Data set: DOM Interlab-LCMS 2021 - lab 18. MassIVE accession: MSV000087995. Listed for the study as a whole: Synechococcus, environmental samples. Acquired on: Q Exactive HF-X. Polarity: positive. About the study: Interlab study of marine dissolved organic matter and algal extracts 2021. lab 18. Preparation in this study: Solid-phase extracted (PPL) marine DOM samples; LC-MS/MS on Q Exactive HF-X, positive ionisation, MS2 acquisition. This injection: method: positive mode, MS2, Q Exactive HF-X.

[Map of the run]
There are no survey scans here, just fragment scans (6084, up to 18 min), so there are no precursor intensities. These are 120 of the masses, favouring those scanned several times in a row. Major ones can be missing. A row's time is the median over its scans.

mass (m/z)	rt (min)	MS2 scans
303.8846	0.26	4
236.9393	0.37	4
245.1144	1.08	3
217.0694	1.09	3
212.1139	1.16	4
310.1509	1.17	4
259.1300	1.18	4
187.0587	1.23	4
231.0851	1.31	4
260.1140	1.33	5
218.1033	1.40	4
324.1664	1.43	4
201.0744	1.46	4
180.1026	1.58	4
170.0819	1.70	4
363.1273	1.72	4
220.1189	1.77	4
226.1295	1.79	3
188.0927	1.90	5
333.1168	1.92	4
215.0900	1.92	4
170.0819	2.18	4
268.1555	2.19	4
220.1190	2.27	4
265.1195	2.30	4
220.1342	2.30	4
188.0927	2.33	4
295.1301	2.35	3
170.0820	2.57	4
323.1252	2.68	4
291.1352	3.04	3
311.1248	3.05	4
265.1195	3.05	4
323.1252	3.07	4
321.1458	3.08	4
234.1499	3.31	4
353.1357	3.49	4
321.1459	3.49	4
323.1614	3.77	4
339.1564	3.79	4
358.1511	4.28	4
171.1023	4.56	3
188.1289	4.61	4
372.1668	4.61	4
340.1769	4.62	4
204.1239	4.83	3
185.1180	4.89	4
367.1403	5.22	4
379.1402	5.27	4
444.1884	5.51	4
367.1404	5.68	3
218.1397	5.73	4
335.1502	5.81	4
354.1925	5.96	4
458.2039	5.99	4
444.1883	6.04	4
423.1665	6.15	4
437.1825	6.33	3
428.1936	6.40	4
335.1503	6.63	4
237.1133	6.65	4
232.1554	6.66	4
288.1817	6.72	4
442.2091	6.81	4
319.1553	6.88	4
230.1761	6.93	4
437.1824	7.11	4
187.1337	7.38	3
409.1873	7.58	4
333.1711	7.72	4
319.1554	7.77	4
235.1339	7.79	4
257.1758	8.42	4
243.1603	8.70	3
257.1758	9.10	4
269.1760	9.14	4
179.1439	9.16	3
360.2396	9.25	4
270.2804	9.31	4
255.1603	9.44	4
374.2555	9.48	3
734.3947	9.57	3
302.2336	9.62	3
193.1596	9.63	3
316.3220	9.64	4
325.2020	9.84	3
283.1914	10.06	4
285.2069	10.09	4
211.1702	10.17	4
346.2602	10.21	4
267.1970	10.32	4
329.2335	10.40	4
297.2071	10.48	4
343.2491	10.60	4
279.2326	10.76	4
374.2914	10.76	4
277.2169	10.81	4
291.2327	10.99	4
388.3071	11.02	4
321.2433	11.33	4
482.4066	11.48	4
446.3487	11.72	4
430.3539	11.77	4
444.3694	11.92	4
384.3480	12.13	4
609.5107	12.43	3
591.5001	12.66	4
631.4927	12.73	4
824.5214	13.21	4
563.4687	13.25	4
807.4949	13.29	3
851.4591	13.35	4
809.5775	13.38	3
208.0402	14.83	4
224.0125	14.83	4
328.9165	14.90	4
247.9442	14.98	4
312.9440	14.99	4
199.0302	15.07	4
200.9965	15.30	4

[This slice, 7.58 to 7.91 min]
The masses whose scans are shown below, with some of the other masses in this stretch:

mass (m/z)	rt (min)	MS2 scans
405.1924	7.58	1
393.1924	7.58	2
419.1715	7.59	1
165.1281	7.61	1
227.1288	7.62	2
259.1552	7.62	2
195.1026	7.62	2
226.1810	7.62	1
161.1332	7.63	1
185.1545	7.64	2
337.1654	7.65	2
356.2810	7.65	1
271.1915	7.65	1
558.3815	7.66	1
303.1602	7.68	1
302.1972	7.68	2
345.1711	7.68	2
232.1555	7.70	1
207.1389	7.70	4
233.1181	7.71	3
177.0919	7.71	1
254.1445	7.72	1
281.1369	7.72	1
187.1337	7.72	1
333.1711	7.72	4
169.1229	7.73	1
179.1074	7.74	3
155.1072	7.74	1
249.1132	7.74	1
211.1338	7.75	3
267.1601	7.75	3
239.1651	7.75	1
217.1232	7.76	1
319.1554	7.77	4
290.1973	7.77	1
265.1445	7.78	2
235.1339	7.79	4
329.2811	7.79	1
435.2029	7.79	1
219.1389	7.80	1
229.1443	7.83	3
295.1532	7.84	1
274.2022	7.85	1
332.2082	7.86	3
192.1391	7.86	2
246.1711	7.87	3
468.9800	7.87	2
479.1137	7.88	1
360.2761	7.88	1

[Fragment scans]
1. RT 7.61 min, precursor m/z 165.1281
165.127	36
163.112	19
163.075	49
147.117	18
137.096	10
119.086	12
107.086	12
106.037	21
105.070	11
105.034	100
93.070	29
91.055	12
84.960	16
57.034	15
Ion C11H17O+, likely [M+H]+ of C11H16O; structure open.

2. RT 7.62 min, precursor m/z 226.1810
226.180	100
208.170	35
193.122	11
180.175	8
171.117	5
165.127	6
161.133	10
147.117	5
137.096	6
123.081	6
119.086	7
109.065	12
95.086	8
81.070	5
Composition C13H24NO2+; not identified further.
Assigned peaks:
  226.180 C13H24NO2+ precursor
  208.170 C13H22NO+
  180.175 C12H22N+
  165.127 C11H17O+
  161.133 C12H17+
  147.117 C11H15+
  137.096 C9H13O+
  123.081 C8H11O+
  119.086 C9H11+
  109.065 C7H9O+
  95.086 C7H11+
  81.070 C6H9+

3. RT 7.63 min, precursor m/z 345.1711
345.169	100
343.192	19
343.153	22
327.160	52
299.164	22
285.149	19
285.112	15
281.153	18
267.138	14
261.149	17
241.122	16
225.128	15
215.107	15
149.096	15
Ion C20H25O5+, likely [M+H]+ of C20H24O5; structure open.
Assigned peaks:
  345.169 C20H25O5+ precursor
  327.160 C20H23O4+
  299.164 C19H23O3+
  285.149 C18H21O3+
  285.112 C17H17O4+
  281.153 C19H21O2+
  267.138 C18H19O2+
  261.149 C16H21O3+
  241.122 C16H17O2+
  225.128 C16H17O+
  215.107 C14H15O2+
  149.096 C10H13O+

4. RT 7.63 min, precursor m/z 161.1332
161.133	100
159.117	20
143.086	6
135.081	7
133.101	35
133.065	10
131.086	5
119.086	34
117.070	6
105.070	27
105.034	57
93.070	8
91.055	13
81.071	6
Ion formula probably C12H17+.
Assigned peaks:
  161.133 C12H17+ precursor
  133.101 C10H13+
  131.086 C10H11+
  119.086 C9H11+
  117.070 C9H9+
  105.070 C8H9+
  93.070 C7H9+
  91.055 C7H7+
  81.071 C6H9+

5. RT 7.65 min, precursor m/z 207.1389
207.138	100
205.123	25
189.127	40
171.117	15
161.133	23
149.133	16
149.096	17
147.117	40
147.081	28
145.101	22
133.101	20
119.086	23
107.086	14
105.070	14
Composition C13H19O2+; not identified further.
Assigned peaks:
  207.138 C13H19O2+ precursor
  189.127 C13H17O+
  171.117 C13H15+
  161.133 C12H17+
  149.133 C11H17+
  149.096 C10H13O+
  147.117 C11H15+
  147.081 C10H11O+
  145.101 C11H13+
  133.101 C10H13+
  119.086 C9H11+
  107.086 C8H11+
  105.070 C8H9+

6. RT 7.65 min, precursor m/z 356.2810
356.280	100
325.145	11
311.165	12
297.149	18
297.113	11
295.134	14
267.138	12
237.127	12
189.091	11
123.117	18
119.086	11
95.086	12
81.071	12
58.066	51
Ion formula probably C20H38NO4+.

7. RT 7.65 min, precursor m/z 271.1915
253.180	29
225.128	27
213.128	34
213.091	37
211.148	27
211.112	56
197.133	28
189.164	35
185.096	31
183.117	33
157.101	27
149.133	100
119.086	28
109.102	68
Ion formula probably C15H27O4+.
Assigned peaks:
  253.180 C15H25O3+
  189.164 C14H21+
  183.117 C14H15+
  157.101 C12H13+
  149.133 C11H17+
  119.086 C9H11+
  109.102 C8H13+

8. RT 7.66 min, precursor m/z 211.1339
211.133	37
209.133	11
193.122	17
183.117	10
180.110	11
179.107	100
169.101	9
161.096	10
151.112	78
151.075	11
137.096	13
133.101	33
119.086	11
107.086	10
Composition C12H19O3+; not identified further.
Assigned peaks:
  211.133 C12H19O3+ precursor
  193.122 C12H17O2+
  179.107 C11H15O2+
  161.096 C11H13O+
  151.112 C10H15O+
  151.075 C9H11O2+
  137.096 C9H13O+
  133.101 C10H13+
  119.086 C9H11+
  107.086 C8H11+

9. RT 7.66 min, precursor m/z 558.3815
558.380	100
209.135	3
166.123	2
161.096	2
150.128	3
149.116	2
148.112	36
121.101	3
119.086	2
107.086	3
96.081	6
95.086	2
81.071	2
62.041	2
Ion formula probably C33H52NO6+.
Assigned peaks:
  558.380 C33H52NO6+ precursor
  166.123 C10H16NO+
  161.096 C11H13O+
  150.128 C10H16N+
  148.112 C10H14N+
  121.101 C9H13+
  119.086 C9H11+
  107.086 C8H11+
  96.081 C6H10N+
  95.086 C7H11+
  81.071 C6H9+

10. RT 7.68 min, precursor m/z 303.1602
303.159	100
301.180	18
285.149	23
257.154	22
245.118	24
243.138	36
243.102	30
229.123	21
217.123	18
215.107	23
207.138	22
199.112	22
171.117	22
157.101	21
Composition C18H23O4+; not identified further.
Assigned peaks:
  303.159 C18H23O4+ precursor
  285.149 C18H21O3+
  257.154 C17H21O2+
  245.118 C15H17O3+
  243.138 C16H19O2+
  243.102 C15H15O3+
  229.123 C15H17O2+
  217.123 C14H17O2+
  215.107 C14H15O2+
  207.138 C13H19O2+
  199.112 C14H15O+
  171.117 C13H15+
  157.101 C12H13+

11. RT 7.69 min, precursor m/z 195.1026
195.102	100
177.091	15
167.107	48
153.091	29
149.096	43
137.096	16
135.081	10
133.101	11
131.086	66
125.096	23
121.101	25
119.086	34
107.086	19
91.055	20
Composition C11H15O3+; not identified further.
Assigned peaks:
  195.102 C11H15O3+ precursor
  177.091 C11H13O2+
  167.107 C10H15O2+
  153.091 C9H13O2+
  149.096 C10H13O+
  137.096 C9H13O+
  135.081 C9H11O+
  133.101 C10H13+
  131.086 C10H11+
  125.096 C8H13O+
  121.101 C9H13+
  119.086 C9H11+
  107.086 C8H11+
  91.055 C7H7+

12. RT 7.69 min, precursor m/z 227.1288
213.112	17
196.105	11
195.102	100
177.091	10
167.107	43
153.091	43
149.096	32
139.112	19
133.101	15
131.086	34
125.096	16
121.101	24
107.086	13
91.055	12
Composition C12H19O4+; not identified further.
Assigned peaks:
  213.112 C11H17O4+
  195.102 C11H15O3+
  177.091 C11H13O2+
  167.107 C10H15O2+
  153.091 C9H13O2+
  149.096 C10H13O+
  139.112 C9H15O+
  133.101 C10H13+
  131.086 C10H11+
  125.096 C8H13O+
  121.101 C9H13+
  107.086 C8H11+
  91.055 C7H7+

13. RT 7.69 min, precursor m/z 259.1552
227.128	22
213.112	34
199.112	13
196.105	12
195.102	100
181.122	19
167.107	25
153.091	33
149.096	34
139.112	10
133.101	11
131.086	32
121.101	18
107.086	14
Ion C13H23O5+, likely [M+H]+ of C13H22O5; structure open.
Assigned peaks:
  227.128 C12H19O4+
  213.112 C11H17O4+
  195.102 C11H15O3+
  181.122 C11H17O2+
  167.107 C10H15O2+
  153.091 C9H13O2+
  149.096 C10H13O+
  139.112 C9H15O+
  133.101 C10H13+
  131.086 C10H11+
  121.101 C9H13+
  107.086 C8H11+

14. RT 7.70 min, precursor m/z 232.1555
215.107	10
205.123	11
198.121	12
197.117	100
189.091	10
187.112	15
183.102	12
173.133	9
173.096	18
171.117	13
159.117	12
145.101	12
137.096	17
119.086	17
Ion C11H22NO4+, likely [M+NH4]+ of C11H18O4; structure open.
Assigned peaks:
  197.117 C11H17O3+
  183.102 C10H15O3+
  137.096 C9H13O+
  119.086 C9H11+

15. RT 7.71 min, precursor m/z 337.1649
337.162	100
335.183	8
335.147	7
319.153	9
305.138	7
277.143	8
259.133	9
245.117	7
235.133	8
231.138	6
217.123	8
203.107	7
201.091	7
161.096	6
Ion C16H26NaO6+, likely [M+Na]+ of C16H26O6; structure open. This ion alone may not settle the call.
Assigned peaks:
  337.162 C16H26NaO6+ precursor
  319.153 C16H24NaO5+
  305.138 C15H22NaO5+
  259.133 C16H19O3+
  245.117 C15H17O3+
  235.133 C14H19O3+
  231.138 C15H19O2+
  217.123 C14H17O2+
  203.107 C13H15O2+
  201.091 C13H13O2+
  161.096 C11H13O+

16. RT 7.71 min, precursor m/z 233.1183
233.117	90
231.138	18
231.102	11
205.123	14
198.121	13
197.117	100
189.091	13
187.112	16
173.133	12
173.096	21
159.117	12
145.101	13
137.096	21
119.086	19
Composition C14H17O3+; not identified further.
Assigned peaks:
  233.117 C14H17O3+ precursor
  205.123 C13H17O2+
  189.091 C12H13O2+
  187.112 C13H15O+
  173.096 C12H13O+
  159.117 C12H15+
  145.101 C11H13+
  137.096 C9H13O+
  119.086 C9H11+

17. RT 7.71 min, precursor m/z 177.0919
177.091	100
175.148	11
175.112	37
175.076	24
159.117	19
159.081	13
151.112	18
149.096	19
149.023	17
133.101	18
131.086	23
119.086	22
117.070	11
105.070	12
Composition C11H13O2+; not identified further.
Assigned peaks:
  177.091 C11H13O2+ precursor
  159.081 C11H11O+
  149.096 C10H13O+
  133.101 C10H13+
  131.086 C10H11+
  119.086 C9H11+
  117.070 C9H9+
  105.070 C8H9+

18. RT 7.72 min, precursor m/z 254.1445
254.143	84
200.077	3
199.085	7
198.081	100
Neutral formula C11H19N5S ([M+H]+); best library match Irgarol, SMILES CSc1nc(NC2CC2)nc(NC(C)(C)C)n1. Class: Organoheterocyclic compounds > Triazines.
Assigned peaks:
  254.143 C11H20N5S+ precursor
  198.081 C7H12N5S+ (piece *Nc1nc(NC2CC2)nc(SC)n1)

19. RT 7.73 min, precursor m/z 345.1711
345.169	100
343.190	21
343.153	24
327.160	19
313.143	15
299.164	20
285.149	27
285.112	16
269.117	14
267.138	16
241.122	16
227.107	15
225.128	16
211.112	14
Ion C20H25O5+, likely [M+H]+ of C20H24O5; structure open.
Ranked candidates for C20H24O5 [M+H]+:
  C=C1CC23CC1CCC2C12CC4OC4C(C)(C(=O)O1)C2C3C(=O)OC, p=0.07
  C=C1CC23CC1CCC2C12OC1C1CC(C)(C(=O)O1)C2C3C(=O)OC, p=0.04
  none of these, p=0.89
Assigned peaks:
  345.169 C20H25O5+ precursor
  327.160 C20H23O4+
  313.143 C19H21O4+
  299.164 C19H23O3+
  285.149 C18H21O3+
  285.112 C17H17O4+
  269.117 C17H17O3+
  267.138 C18H19O2+
  241.122 C16H17O2+
  227.107 C15H15O2+
  225.128 C16H17O+
  211.112 C15H15O+

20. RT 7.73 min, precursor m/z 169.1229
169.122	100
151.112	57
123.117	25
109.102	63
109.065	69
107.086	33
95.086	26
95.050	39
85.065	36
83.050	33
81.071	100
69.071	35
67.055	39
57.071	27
Composition C10H17O2+; not identified further.
Assigned peaks:
  169.122 C10H17O2+ precursor
  151.112 C10H15O+
  123.117 C9H15+
  109.102 C8H13+
  109.065 C7H9O+
  107.086 C8H11+
  95.086 C7H11+
  95.050 C6H7O+
  85.065 C5H9O+
  83.050 C5H7O+
  81.071 C6H9+
  69.071 C5H9+
  67.055 C5H7+
  57.071 C4H9+

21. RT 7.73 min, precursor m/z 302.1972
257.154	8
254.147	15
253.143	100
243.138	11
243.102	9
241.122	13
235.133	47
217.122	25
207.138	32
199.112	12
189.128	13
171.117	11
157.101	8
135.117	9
Ion C15H28NO5+, likely [M+NH4]+ of C15H24O5; structure open.
Assigned peaks:
  253.143 C14H21O4+
  235.133 C14H19O3+
  217.122 C14H17O2+
  207.138 C13H19O2+
  199.112 C14H15O+
  189.128 C13H17O+
  171.117 C13H15+
  157.101 C12H13+
  135.117 C10H15+

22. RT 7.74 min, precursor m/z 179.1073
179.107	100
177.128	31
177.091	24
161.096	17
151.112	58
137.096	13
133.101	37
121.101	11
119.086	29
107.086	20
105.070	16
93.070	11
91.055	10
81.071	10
Ion C11H15O2+, likely [M+H]+ of C11H14O2; structure open.
Assigned peaks:
  179.107 C11H15O2+ precursor
  161.096 C11H13O+
  151.112 C10H15O+
  137.096 C9H13O+
  133.101 C10H13+
  121.101 C9H13+
  119.086 C9H11+
  107.086 C8H11+
  105.070 C8H9+
  93.070 C7H9+
  91.055 C7H7+
  81.071 C6H9+

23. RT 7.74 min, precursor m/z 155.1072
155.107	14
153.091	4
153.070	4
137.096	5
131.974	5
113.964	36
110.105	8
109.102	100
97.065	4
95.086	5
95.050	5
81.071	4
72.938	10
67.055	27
Ion C9H15O2+, likely [M+H]+ of C9H14O2; structure open.
Assigned peaks:
  155.107 C9H15O2+ precursor
  137.096 C9H13O+
  109.102 C8H13+
  97.065 C6H9O+
  95.086 C7H11+
  95.050 C6H7O+
  67.055 C5H7+

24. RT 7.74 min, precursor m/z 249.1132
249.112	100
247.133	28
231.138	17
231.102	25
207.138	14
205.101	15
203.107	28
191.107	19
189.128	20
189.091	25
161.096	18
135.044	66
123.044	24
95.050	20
Composition C14H17O4+; not identified further.
Assigned peaks:
  249.112 C14H17O4+ precursor
  231.102 C14H15O3+
  203.107 C13H15O2+
  191.107 C12H15O2+
  189.091 C12H13O2+
  161.096 C11H13O+
  135.044 C8H7O2+
  123.044 C7H7O2+
  95.050 C6H7O+

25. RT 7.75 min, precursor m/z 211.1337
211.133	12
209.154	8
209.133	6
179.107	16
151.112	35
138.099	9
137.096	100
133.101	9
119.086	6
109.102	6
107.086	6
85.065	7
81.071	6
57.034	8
Composition C12H19O3+; not identified further.
Assigned peaks:
  211.133 C12H19O3+ precursor
  179.107 C11H15O2+
  151.112 C10H15O+
  137.096 C9H13O+
  133.101 C10H13+
  119.086 C9H11+
  109.102 C8H13+
  107.086 C8H11+
  85.065 C5H9O+
  81.071 C6H9+
  57.034 C3H5O+

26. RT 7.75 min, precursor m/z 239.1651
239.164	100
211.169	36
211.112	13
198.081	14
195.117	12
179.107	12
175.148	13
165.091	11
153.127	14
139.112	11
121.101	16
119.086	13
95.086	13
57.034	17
Composition C14H23O3+; not identified further.
Assigned peaks:
  239.164 C14H23O3+ precursor
  211.169 C13H23O2+
  179.107 C11H15O2+
  175.148 C13H19+
  165.091 C10H13O2+
  153.127 C10H17O+
  139.112 C9H15O+
  121.101 C9H13+
  119.086 C9H11+
  95.086 C7H11+
  57.034 C3H5O+

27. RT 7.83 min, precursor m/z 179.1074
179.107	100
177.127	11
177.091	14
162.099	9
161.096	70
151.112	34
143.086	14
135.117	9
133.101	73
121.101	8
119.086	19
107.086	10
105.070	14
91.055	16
Composition C11H15O2+; not identified further.
Assigned peaks:
  179.107 C11H15O2+ precursor
  161.096 C11H13O+
  151.112 C10H15O+
  143.086 C11H11+
  135.117 C10H15+
  133.101 C10H13+
  121.101 C9H13+
  119.086 C9H11+
  107.086 C8H11+
  105.070 C8H9+
  91.055 C7H7+

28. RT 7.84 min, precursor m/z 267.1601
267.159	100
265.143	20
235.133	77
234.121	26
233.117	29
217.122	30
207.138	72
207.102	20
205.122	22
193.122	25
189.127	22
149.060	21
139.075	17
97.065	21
Ion C15H23O4+, likely [M+H]+ of C15H22O4; structure open.
Assigned peaks:
  267.159 C15H23O4+ precursor
  235.133 C14H19O3+
  233.117 C14H17O3+
  217.122 C14H17O2+
  207.138 C13H19O2+
  207.102 C12H15O3+
  205.122 C13H17O2+
  193.122 C12H17O2+
  189.127 C13H17O+
  149.060 C9H9O2+
  139.075 C8H11O2+
  97.065 C6H9O+

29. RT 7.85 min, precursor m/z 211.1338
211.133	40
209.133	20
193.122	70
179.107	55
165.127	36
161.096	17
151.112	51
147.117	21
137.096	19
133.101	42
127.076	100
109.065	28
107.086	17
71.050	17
Composition C12H19O3+; not identified further.
Assigned peaks:
  211.133 C12H19O3+ precursor
  193.122 C12H17O2+
  179.107 C11H15O2+
  165.127 C11H17O+
  161.096 C11H13O+
  151.112 C10H15O+
  147.117 C11H15+
  137.096 C9H13O+
  133.101 C10H13+
  127.076 C7H11O2+
  109.065 C7H9O+
  107.086 C8H11+
  71.050 C4H7O+

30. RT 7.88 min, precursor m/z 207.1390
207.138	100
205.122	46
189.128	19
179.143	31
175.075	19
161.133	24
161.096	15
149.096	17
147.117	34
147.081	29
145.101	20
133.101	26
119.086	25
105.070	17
Composition C13H19O2+; not identified further.
Assigned peaks:
  207.138 C13H19O2+ precursor
  189.128 C13H17O+
  179.143 C12H19O+
  161.133 C12H17+
  161.096 C11H13O+
  149.096 C10H13O+
  147.117 C11H15+
  147.081 C10H11O+
  145.101 C11H13+
  133.101 C10H13+
  119.086 C9H11+
  105.070 C8H9+

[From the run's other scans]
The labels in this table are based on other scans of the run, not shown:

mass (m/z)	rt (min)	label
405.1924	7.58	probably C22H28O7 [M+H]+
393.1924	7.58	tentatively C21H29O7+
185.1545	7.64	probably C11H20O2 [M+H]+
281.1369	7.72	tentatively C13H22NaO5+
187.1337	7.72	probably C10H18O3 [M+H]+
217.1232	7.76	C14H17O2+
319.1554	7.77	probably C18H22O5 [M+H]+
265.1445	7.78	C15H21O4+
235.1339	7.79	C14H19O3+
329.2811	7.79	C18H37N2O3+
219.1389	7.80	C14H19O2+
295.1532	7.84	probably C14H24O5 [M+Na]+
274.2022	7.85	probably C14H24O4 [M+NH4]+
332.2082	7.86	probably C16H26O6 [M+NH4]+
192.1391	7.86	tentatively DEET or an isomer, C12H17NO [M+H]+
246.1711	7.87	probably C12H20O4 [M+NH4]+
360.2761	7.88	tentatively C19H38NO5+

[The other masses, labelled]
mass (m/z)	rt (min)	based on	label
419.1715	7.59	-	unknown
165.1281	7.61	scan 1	probably C11H16O [M+H]+
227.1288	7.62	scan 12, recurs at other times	C12H19O4+ (perhaps background, or a peak's tail)
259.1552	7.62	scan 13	probably C13H22O5 [M+H]+
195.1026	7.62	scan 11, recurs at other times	C11H15O3+ (perhaps background, or a peak's tail)
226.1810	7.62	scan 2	C13H24NO2+
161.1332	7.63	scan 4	tentatively C12H17+
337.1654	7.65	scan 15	probably C16H26O6 [M+Na]+
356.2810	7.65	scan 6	tentatively C20H38NO4+
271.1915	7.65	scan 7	tentatively C15H27O4+
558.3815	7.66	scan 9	tentatively C33H52NO6+
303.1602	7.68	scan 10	C18H23O4+
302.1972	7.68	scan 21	probably C15H24O5 [M+NH4]+
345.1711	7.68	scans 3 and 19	probably C20H24O5 [M+H]+
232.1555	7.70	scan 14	probably C11H18O4 [M+NH4]+
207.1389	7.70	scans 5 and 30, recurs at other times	C13H19O2+ (perhaps background, or a peak's tail)
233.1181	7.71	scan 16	C14H17O3+
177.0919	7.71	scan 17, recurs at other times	C11H13O2+ (perhaps background, or a peak's tail)
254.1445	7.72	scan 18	putatively Irgarol, C11H19N5S [M+H]+
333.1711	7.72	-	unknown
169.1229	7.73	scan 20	C10H17O2+
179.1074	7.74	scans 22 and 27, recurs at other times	probably C11H14O2 [M+H]+ (perhaps background, or a peak's tail)
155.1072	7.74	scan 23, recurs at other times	probably C9H14O2 [M+H]+ (perhaps background, or a peak's tail)
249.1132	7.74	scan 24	C14H17O4+
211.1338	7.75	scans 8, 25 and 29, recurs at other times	C12H19O3+ (perhaps background, or a peak's tail)
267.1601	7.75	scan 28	probably C15H22O4 [M+H]+
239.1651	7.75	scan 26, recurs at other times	C14H23O3+ (perhaps background, or a peak's tail)
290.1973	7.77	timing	probably [M+NH4]+ of the molecule that gives 295.1532 (C14H24O5)
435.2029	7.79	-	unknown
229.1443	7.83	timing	probably [M+H]+ of the molecule that gives 246.1711 (C12H20O4)
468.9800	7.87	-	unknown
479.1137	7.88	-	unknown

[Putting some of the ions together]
- At 7.84 min, 2 masses probably come from one molecule, C14H24O5: 295.1532 [M+Na]+ and 290.1973 [M+NH4]+.
- At 7.87 min, 2 masses probably come from one molecule, C12H20O4: 246.1711 [M+NH4]+ and 229.1443 [M+H]+.